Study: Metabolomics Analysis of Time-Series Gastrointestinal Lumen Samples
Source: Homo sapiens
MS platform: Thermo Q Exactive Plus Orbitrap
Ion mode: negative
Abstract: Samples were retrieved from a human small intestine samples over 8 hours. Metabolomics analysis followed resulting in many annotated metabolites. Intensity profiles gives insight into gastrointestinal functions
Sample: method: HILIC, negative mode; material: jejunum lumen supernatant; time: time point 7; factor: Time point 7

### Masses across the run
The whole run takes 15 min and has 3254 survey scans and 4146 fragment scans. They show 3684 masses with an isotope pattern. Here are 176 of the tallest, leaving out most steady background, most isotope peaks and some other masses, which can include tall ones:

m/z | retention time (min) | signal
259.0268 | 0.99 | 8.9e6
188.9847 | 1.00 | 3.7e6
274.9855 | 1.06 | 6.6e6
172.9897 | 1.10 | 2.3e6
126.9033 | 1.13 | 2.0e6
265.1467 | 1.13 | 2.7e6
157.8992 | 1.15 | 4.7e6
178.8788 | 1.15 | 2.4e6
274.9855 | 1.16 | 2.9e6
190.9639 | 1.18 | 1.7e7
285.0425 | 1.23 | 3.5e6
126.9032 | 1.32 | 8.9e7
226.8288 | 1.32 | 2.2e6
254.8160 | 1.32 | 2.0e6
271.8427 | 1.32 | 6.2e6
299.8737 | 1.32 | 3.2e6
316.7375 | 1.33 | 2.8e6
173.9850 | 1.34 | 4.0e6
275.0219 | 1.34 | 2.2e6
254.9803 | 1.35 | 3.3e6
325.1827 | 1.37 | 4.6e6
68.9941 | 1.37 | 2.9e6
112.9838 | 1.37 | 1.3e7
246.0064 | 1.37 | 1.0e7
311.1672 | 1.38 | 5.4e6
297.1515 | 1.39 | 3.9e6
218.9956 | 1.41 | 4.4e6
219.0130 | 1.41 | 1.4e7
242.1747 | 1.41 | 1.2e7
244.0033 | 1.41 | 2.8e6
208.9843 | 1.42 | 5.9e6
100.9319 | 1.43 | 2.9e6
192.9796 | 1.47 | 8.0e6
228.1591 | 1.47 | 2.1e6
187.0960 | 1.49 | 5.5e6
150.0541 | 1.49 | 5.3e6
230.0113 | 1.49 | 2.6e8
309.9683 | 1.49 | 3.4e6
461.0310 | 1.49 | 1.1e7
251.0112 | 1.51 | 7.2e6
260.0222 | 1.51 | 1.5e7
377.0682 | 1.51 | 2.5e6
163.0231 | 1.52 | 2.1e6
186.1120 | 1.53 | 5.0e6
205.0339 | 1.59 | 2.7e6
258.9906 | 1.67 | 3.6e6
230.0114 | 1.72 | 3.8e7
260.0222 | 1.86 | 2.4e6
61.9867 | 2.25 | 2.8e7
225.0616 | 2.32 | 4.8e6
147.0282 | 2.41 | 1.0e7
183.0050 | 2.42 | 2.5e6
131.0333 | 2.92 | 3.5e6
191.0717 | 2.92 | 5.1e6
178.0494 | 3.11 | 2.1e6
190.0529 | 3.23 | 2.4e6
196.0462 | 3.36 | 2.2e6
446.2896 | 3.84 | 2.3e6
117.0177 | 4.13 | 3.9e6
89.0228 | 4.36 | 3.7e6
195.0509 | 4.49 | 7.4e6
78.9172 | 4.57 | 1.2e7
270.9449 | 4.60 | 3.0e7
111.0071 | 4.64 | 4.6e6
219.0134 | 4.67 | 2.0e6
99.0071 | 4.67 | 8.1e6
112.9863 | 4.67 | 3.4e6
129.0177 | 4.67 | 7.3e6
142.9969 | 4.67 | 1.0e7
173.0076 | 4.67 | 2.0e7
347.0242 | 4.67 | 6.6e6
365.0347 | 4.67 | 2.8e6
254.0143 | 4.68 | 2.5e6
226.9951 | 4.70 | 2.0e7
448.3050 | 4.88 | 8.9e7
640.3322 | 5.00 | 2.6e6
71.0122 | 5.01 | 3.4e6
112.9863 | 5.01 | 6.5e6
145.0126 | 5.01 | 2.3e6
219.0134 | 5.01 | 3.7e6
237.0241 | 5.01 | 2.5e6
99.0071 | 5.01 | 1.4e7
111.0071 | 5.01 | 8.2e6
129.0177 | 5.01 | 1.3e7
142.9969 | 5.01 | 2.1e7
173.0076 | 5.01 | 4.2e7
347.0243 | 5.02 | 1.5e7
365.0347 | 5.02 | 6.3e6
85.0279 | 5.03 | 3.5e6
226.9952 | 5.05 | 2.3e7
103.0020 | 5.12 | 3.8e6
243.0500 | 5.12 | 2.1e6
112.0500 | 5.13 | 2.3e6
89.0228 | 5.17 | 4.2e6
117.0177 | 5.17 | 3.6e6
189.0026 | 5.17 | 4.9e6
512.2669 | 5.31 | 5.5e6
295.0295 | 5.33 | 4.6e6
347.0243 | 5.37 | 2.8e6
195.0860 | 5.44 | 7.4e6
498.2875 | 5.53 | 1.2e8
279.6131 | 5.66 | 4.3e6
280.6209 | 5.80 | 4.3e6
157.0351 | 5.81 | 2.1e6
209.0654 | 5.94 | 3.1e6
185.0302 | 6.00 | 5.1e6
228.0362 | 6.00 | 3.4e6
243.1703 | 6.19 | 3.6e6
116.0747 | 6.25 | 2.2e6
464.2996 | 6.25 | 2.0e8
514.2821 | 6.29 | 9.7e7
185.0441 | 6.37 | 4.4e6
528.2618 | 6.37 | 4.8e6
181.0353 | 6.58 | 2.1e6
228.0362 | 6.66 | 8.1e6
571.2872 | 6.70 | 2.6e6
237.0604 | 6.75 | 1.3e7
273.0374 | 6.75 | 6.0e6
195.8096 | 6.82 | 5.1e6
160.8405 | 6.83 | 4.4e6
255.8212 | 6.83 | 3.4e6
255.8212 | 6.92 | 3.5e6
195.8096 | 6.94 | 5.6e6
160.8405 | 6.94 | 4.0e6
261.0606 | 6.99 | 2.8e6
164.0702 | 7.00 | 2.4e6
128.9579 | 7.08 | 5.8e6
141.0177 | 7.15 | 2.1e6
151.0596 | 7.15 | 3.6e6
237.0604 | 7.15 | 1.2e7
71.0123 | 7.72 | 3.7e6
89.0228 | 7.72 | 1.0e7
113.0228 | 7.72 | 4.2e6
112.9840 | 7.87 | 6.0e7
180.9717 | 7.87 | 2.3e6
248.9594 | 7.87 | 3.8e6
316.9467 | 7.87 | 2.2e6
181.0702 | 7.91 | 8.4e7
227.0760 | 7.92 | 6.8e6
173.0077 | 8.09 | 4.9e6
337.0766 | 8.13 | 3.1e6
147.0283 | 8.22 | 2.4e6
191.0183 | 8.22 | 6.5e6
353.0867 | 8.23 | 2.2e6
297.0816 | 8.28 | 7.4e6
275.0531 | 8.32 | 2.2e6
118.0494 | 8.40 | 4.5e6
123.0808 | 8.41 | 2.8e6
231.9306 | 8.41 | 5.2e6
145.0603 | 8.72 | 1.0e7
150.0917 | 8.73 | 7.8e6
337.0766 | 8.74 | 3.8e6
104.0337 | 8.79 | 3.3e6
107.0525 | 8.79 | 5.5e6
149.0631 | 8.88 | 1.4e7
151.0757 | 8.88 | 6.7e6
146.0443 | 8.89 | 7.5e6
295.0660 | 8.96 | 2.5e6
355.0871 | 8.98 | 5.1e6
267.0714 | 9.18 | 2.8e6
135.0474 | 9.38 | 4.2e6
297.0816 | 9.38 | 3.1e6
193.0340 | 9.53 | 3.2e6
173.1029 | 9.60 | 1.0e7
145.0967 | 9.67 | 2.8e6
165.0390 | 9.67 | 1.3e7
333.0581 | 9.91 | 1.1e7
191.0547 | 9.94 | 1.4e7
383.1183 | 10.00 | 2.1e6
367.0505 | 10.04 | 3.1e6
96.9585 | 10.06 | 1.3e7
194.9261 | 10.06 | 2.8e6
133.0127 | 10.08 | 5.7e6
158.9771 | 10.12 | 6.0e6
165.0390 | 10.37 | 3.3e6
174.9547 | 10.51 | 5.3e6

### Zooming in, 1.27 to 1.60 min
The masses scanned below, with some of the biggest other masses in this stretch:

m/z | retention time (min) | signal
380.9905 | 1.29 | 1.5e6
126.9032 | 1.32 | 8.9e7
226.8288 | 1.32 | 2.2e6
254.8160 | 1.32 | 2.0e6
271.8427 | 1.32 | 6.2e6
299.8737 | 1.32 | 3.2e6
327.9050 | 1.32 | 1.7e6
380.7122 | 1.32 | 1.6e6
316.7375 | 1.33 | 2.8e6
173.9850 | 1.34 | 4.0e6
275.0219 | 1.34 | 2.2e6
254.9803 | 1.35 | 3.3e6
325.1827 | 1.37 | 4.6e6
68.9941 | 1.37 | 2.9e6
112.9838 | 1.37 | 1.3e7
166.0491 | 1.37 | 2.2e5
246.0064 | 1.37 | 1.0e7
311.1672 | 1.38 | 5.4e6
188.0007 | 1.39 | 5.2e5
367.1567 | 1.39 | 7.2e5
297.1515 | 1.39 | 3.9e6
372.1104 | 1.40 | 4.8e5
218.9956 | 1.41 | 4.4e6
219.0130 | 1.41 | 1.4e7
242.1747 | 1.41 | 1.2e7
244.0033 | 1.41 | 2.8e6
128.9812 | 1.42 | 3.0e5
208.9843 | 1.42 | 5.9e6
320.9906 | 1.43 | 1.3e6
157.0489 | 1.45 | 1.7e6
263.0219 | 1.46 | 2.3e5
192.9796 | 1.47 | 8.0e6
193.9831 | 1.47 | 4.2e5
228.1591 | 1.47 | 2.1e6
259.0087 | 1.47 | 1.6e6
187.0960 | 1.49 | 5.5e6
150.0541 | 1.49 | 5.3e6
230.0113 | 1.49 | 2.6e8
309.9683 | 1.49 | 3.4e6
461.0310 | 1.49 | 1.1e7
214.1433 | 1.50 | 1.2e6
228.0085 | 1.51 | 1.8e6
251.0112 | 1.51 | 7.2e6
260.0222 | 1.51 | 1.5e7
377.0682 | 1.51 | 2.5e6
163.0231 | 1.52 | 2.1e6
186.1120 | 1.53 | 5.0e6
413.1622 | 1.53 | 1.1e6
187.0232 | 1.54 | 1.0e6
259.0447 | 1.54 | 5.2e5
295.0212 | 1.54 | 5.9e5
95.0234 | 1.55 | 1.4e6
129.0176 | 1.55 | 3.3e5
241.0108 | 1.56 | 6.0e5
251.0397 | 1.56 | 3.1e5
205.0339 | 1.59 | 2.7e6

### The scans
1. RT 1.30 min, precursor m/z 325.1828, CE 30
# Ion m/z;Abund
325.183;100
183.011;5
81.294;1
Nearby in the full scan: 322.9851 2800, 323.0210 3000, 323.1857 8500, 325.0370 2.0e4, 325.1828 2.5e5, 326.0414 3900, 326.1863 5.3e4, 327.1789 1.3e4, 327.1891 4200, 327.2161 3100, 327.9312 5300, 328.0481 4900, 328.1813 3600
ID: Ion C18H29O3S-, likely [M-H]- of C18H30O3S; structure open. This scan alone may not settle the call. Estimated probability 0.84.

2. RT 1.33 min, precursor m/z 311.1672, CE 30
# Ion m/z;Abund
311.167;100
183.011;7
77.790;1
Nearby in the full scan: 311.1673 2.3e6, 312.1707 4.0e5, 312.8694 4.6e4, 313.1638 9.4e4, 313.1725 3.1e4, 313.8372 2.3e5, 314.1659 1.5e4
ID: Ion C17H27O3S-, likely [M-H]- of C17H28O3S; structure open. Estimated probability 0.93. Likely class: Benzene and substituted derivatives. This scan alone may not settle the call.
Possible structures for C17H28O3S [M-H]- (probability): 4-undecan-2-ylbenzenesulfonic acid, CCCCCCCCCC(C)c1ccc(S(=O)(=O)O)cc1 17% | something else 83%

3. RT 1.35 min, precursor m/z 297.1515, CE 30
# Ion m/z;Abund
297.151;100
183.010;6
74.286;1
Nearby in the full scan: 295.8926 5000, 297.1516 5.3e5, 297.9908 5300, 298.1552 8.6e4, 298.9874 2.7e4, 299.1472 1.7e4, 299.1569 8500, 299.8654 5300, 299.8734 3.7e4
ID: Ion C16H25O3S-, likely [M-H]- of C16H26O3S; structure open. This scan alone may not settle the call. Estimated probability 0.93.
Possible structures for C16H26O3S [M-H]- (probability): 4-decan-3-ylbenzenesulfonic acid, CCCCCCCC(CC)c1ccc(S(=O)(=O)O)cc1 17% | 4-decan-2-ylbenzenesulfonic acid, CCCCCCCCC(C)c1ccc(S(=O)(=O)O)cc1 6% | 4-decylbenzenesulfonic acid, CCCCCCCCCCc1ccc(S(=O)(=O)O)cc1 4% | 4-decan-5-ylbenzenesulfonic acid, CCCCCC(CCCC)c1ccc(S(=O)(=O)O)cc1 4% | C10-LAS, CCCCCCC(CCC)c1ccc(S(=O)(=O)O)cc1 3% | something else 66%

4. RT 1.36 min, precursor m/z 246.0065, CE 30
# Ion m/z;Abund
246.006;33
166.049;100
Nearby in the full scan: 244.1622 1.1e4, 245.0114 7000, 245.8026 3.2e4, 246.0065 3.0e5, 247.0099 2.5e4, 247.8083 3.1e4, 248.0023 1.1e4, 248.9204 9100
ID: Ion C8H8NO6S-, likely [M-H]- of C8H9NO6S; structure open. Estimated probability 1.00. Likely class: Organic sulfuric acids and derivatives.

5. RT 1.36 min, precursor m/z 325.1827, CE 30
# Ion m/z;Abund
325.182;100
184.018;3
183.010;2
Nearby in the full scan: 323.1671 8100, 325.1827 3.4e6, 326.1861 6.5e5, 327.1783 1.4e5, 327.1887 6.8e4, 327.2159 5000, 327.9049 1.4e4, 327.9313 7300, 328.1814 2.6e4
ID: Tentatively 4-dodecan-2-ylbenzenesulfonic acid, CCCCCCCCCCC(C)c1ccc(S(=O)(=O)O)cc1 or a related isomer (C18H30O3S, [M-H]-). Estimated probability 0.52.
Possible structures for C18H30O3S [M-H]- (probability): 4-dodecan-2-ylbenzenesulfonic acid, CCCCCCCCCCC(C)c1ccc(S(=O)(=O)O)cc1 38% | 4-dodecan-3-ylbenzenesulfonic acid, CCCCCCCCCC(CC)c1ccc(S(=O)(=O)O)cc1 10% | something else 52%

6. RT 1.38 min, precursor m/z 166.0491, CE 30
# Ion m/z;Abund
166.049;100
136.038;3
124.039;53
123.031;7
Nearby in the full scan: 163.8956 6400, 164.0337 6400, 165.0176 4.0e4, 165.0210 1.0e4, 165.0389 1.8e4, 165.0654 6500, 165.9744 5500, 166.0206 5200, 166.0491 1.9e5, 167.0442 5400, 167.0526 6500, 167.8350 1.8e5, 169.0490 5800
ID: Comes out with scan 4, whose fragments include this mass, so it may be a piece broken off in the ion source. Going by this scan only: Fragment formulas: 136.038 C7H6NO2-, 124.039 C6H6NO2-. Ion C8H8NO3-, likely [M-H]- of C8H9NO3; structure open. Estimated probability 0.99.
Possible structures for C8H9NO3 [M-H]- (probability): 3-Hydroxyacetaminophen, CC(=O)Nc1ccc(O)c(O)c1 28% | 1-acetyl-3-hydroxy-2-methylpyridin-4-one, CC(=O)n1ccc(=O)c(O)c1C 4% | something else 68%

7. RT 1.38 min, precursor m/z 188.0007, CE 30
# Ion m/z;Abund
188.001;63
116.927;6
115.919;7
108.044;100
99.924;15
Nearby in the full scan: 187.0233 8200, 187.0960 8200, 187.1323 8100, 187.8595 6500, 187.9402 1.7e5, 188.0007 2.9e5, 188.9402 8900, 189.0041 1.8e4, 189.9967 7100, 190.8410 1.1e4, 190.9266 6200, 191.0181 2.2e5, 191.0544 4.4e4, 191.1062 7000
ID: Ion C6H6NO4S-, likely [M-H]- of C6H7NO4S; structure open. Estimated probability 1.00.
Possible structures for C6H7NO4S [M-H]- (probability): (3-aminophenyl) hydrogen sulfate, Nc1cccc(OS(=O)(=O)O)c1 6% | Cc1ccc(OS(=O)(=O)O)cn1 (in silico) 4% | 4-aminophenyl hydrogen sulfate, Nc1ccc(OS(=O)(=O)O)cc1 4% | something else 86%

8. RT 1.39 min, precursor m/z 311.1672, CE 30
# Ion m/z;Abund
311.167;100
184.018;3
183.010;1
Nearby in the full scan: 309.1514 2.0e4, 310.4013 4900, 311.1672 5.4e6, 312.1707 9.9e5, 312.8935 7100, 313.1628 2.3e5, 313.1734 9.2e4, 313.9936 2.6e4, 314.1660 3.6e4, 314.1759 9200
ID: Ion C17H27O3S-, likely [M-H]- of C17H28O3S; structure open. This scan alone may not settle the call. Estimated probability 0.93.
Possible structures for C17H28O3S [M-H]- (probability): 4-undecan-2-ylbenzenesulfonic acid, CCCCCCCCCC(C)c1ccc(S(=O)(=O)O)cc1 17% | something else 83%

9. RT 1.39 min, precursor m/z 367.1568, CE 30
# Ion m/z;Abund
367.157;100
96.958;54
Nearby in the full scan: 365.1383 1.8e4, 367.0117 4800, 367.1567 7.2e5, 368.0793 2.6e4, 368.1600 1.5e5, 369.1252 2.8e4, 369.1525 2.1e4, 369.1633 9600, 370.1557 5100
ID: Tentatively dehydroepiandrosterone sulfate, CC12CCC3C(CC=C4CC(OS(=O)(=O)O)CCC43C)C1CCC2=O (C19H28O5S, [M-H]-). This scan alone may not settle the call. Estimated probability 0.54.
Possible structures for C19H28O5S [M-H]- (probability): dehydroepiandrosterone sulfate, CC12CCC3C(CC=C4CC(OS(=O)(=O)O)CCC43C)C1CCC2=O 54% | CC1CC2C(CC=C3CC(OS(=O)(=O)O)CCC32C)C2CCC(=O)C12 9% | testosterone sulfate, CC12CCC(=O)C=C1CCC1C2CCC2(C)C(OS(=O)(=O)O)CCC12 5% | something else 32%

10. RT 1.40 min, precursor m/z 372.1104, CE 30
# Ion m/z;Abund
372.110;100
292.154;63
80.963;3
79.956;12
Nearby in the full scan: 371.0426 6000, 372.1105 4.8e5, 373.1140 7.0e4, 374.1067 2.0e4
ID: Neutral losses: SO3 to 292.154. Assigned ions: 292.154 C16H22NO4-, 80.963 HO3S-. Ion C16H22NO7S-, likely [M-H]- of C16H23NO7S; structure open. Estimated probability 0.85.

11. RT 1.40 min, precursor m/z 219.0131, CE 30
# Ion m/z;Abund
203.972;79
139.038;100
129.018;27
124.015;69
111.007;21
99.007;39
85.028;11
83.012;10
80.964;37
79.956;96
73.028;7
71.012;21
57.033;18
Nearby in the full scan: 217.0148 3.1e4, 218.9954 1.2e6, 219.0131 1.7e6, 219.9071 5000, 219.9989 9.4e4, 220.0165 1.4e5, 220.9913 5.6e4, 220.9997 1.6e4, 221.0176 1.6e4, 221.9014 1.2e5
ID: The ion is C7H7O8-.

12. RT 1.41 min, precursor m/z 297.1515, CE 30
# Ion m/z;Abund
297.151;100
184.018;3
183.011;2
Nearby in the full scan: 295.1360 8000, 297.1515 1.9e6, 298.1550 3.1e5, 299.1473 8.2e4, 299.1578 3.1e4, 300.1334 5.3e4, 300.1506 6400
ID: Ion C16H25O3S-, likely [M-H]- of C16H26O3S; structure open. Estimated probability 0.99.
Possible structures for C16H26O3S [M-H]- (probability): 4-decan-2-ylbenzenesulfonic acid, CCCCCCCCC(C)c1ccc(S(=O)(=O)O)cc1 23% | 4-decan-3-ylbenzenesulfonic acid, CCCCCCCC(CC)c1ccc(S(=O)(=O)O)cc1 6% | C10-LAS, CCCCCCC(CCC)c1ccc(S(=O)(=O)O)cc1 4% | 4-decan-5-ylbenzenesulfonic acid, CCCCCC(CCCC)c1ccc(S(=O)(=O)O)cc1 4% | something else 63%

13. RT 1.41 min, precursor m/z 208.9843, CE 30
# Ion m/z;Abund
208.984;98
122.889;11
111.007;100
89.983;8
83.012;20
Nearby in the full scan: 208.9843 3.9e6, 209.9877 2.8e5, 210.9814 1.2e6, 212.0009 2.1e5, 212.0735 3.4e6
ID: Tentatively Dehydroascorbic acid, O=C1OC(C(O)CO)C(=O)C1=O (C6H6O6, [M+Cl]-). This ion alone may not settle the call. Estimated probability 0.58.

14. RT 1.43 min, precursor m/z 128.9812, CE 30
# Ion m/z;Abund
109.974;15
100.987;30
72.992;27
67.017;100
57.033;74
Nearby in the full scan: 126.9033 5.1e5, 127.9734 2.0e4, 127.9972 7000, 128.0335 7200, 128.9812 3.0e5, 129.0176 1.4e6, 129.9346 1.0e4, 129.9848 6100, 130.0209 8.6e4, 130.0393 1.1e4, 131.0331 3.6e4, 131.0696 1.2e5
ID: Tentative composition C4HO5-. This scan alone may not settle the call. Much of the strong signal is not assigned to this ion. The spectrum may be mixed.

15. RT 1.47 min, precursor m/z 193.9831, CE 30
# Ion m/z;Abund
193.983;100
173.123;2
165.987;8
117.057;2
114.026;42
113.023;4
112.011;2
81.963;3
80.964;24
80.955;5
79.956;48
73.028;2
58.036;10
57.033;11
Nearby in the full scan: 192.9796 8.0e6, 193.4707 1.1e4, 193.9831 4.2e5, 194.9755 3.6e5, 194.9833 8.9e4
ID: Neutral losses: CO to 165.987, SO3 to 114.026. Ion C5H5O6S-, likely [M-H]- of C5H6O6S; structure open. The selected precursor is its M+1 isotope peak. Estimated probability 0.89.

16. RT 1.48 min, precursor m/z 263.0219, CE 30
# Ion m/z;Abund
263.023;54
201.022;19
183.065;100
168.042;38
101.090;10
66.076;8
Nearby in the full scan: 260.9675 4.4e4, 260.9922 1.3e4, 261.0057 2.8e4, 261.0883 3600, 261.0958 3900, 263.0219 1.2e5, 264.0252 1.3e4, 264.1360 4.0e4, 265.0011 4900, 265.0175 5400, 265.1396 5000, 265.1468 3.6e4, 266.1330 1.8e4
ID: Neutral losses: SO3 to 183.065. Tentative composition C9H11O7S-. This ion alone may not settle the call. Estimated probability 0.51.

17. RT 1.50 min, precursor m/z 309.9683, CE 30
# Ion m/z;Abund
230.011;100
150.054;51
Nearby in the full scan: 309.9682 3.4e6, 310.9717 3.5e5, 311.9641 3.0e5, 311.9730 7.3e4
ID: Neutral losses: SO3 to 230.011. Ion C8H8NO8S2-, likely [M-H]- of C8H9NO8S2; structure open. Estimated probability 0.98.

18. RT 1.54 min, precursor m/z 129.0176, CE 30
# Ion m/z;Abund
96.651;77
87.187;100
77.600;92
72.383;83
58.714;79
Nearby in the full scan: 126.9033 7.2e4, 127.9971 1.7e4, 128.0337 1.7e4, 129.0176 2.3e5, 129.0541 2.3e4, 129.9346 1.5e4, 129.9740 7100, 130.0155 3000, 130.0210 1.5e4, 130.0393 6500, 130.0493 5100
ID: Tentative composition C5H5O4-. This scan alone may not settle the call. Much of the strong signal is not assigned to this ion.

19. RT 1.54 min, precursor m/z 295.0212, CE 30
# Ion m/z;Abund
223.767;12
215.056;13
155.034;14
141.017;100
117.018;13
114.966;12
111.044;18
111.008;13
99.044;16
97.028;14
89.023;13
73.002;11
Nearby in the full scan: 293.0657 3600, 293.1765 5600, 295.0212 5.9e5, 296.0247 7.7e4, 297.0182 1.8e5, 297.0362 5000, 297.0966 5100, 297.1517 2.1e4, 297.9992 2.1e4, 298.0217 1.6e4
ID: Tentative composition C10H12ClO8-. This ion alone may not settle the call. Estimated probability 0.78.

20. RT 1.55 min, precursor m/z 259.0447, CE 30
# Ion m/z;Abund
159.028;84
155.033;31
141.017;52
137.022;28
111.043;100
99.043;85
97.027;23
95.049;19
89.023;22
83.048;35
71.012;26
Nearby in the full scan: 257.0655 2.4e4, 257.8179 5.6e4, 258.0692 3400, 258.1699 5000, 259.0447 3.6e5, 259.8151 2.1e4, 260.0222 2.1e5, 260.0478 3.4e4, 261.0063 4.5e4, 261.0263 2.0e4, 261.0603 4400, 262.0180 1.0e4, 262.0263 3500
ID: Fragment formulas: 159.028 C6H7O5-, 141.017 C6H5O4-, 111.043 C6H7O2-, 99.043 C5H7O2-. Tentative composition C10H11O8-. Estimated probability 0.81.

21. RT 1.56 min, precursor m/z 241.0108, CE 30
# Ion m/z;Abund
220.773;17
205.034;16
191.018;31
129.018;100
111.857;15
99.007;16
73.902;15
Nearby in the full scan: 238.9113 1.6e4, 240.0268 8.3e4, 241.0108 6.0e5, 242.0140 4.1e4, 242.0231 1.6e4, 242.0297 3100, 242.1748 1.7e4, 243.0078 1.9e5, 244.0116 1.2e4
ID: Neutral losses: HCl to 205.034. Ion C7H10ClO7-, likely [M+Cl]- of C7H10O7; structure open. This ion alone may not settle the call. Estimated probability 0.90.

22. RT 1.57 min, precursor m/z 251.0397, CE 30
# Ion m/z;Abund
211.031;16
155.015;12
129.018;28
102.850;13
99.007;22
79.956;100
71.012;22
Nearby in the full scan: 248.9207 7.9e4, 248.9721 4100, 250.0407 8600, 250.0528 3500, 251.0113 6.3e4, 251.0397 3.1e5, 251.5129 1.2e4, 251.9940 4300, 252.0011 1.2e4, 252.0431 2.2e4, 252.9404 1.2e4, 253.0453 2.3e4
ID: Elutes with scan 21, and the two masses fit one molecule, C7H10O7, as [M+Cl]- there and [M+HCOO]- here. That would make the ion C8H11O9-.

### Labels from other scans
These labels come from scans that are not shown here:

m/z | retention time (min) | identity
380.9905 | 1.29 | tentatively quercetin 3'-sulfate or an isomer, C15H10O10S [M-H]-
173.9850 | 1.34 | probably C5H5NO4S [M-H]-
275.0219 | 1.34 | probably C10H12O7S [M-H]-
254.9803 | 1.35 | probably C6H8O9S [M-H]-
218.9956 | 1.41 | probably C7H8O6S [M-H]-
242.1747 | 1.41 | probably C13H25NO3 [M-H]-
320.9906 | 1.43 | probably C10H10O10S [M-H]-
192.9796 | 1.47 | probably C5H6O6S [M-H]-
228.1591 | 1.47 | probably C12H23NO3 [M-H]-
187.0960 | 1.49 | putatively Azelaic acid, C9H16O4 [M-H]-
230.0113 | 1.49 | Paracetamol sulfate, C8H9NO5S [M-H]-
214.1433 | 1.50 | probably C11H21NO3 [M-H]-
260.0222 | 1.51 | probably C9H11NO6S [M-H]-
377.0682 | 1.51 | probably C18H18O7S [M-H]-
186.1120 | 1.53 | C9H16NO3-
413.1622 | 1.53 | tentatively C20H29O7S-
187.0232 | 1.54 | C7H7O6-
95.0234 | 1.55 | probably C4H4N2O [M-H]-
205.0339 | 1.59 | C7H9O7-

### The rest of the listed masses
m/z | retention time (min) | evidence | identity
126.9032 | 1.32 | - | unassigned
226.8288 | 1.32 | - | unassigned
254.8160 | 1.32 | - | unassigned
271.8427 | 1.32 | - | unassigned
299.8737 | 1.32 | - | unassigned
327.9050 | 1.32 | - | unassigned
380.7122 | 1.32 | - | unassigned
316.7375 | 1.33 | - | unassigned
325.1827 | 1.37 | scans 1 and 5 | tentatively 4-dodecan-2-ylbenzenesulfonic acid or an isomer, C18H30O3S [M-H]-, usually a lab contaminant
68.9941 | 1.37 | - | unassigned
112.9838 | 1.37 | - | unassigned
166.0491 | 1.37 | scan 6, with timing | C8H8NO3-, probably an in-source fragment of the molecule that gives 246.0064 (C8H9NO6S)
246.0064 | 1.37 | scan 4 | probably C8H9NO6S [M-H]-
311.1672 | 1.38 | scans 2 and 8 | probably C17H28O3S [M-H]-
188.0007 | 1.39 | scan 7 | probably C6H7NO4S [M-H]-
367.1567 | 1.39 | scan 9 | tentatively dehydroepiandrosterone sulfate, C19H28O5S [M-H]-
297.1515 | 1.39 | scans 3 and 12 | probably C16H26O3S [M-H]-
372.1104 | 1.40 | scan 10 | probably C16H23NO7S [M-H]-
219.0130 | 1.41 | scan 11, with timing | probably [M+HCOO]- of the molecule that gives 208.9843 (tentatively Dehydroascorbic acid)
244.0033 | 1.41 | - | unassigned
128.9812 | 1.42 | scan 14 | tentatively C4HO5- (the spectrum may be mixed)
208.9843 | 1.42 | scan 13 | tentatively Dehydroascorbic acid, C6H6O6 [M+Cl]-
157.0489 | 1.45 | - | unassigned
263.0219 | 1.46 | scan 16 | tentatively C9H11O7S-
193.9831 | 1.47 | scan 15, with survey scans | probably an isotope peak of 192.9796
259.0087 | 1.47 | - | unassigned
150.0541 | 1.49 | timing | probably an in-source fragment of the molecule that gives 309.9683 (C8H9NO8S2)
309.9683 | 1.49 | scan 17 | probably C8H9NO8S2 [M-H]-
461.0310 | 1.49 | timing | probably [2M-H]- of the molecule that gives 230.0113 (Paracetamol sulfate)
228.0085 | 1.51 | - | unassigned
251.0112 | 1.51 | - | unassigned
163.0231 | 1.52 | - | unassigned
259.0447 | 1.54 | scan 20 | tentatively C10H11O8-
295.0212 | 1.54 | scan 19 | tentatively C10H12ClO8-
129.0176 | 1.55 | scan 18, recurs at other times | tentatively C5H5O4- (the spectrum may be mixed) (perhaps background, or a peak's tail)
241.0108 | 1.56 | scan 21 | probably C7H10O7 [M+Cl]-
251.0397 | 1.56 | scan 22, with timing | probably [M+HCOO]- of the molecule that gives 241.0108 (C7H10O7)

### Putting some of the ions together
- At 1.37 min, 2 masses probably come from one molecule, C8H9NO6S: 246.0064 [M-H]- and 166.0491 fragment.
- At 1.42 min, 2 masses probably come from one molecule, tentatively Dehydroascorbic acid (C6H6O6): 208.9843 [M+Cl]- and 219.0130 [M+HCOO]-.
- At 1.49 min, 2 masses probably come from one molecule, Paracetamol sulfate (C8H9NO5S): 230.0113 [M-H]- and 461.0310 [2M-H]-.
- At 1.49 min, 2 masses probably come from one molecule, C8H9NO8S2: 309.9683 [M-H]- and 150.0541 fragment.
- At 1.56 min, 2 masses probably come from one molecule, C7H10O7: 241.0108 [M+Cl]- and 251.0397 [M+HCOO]-.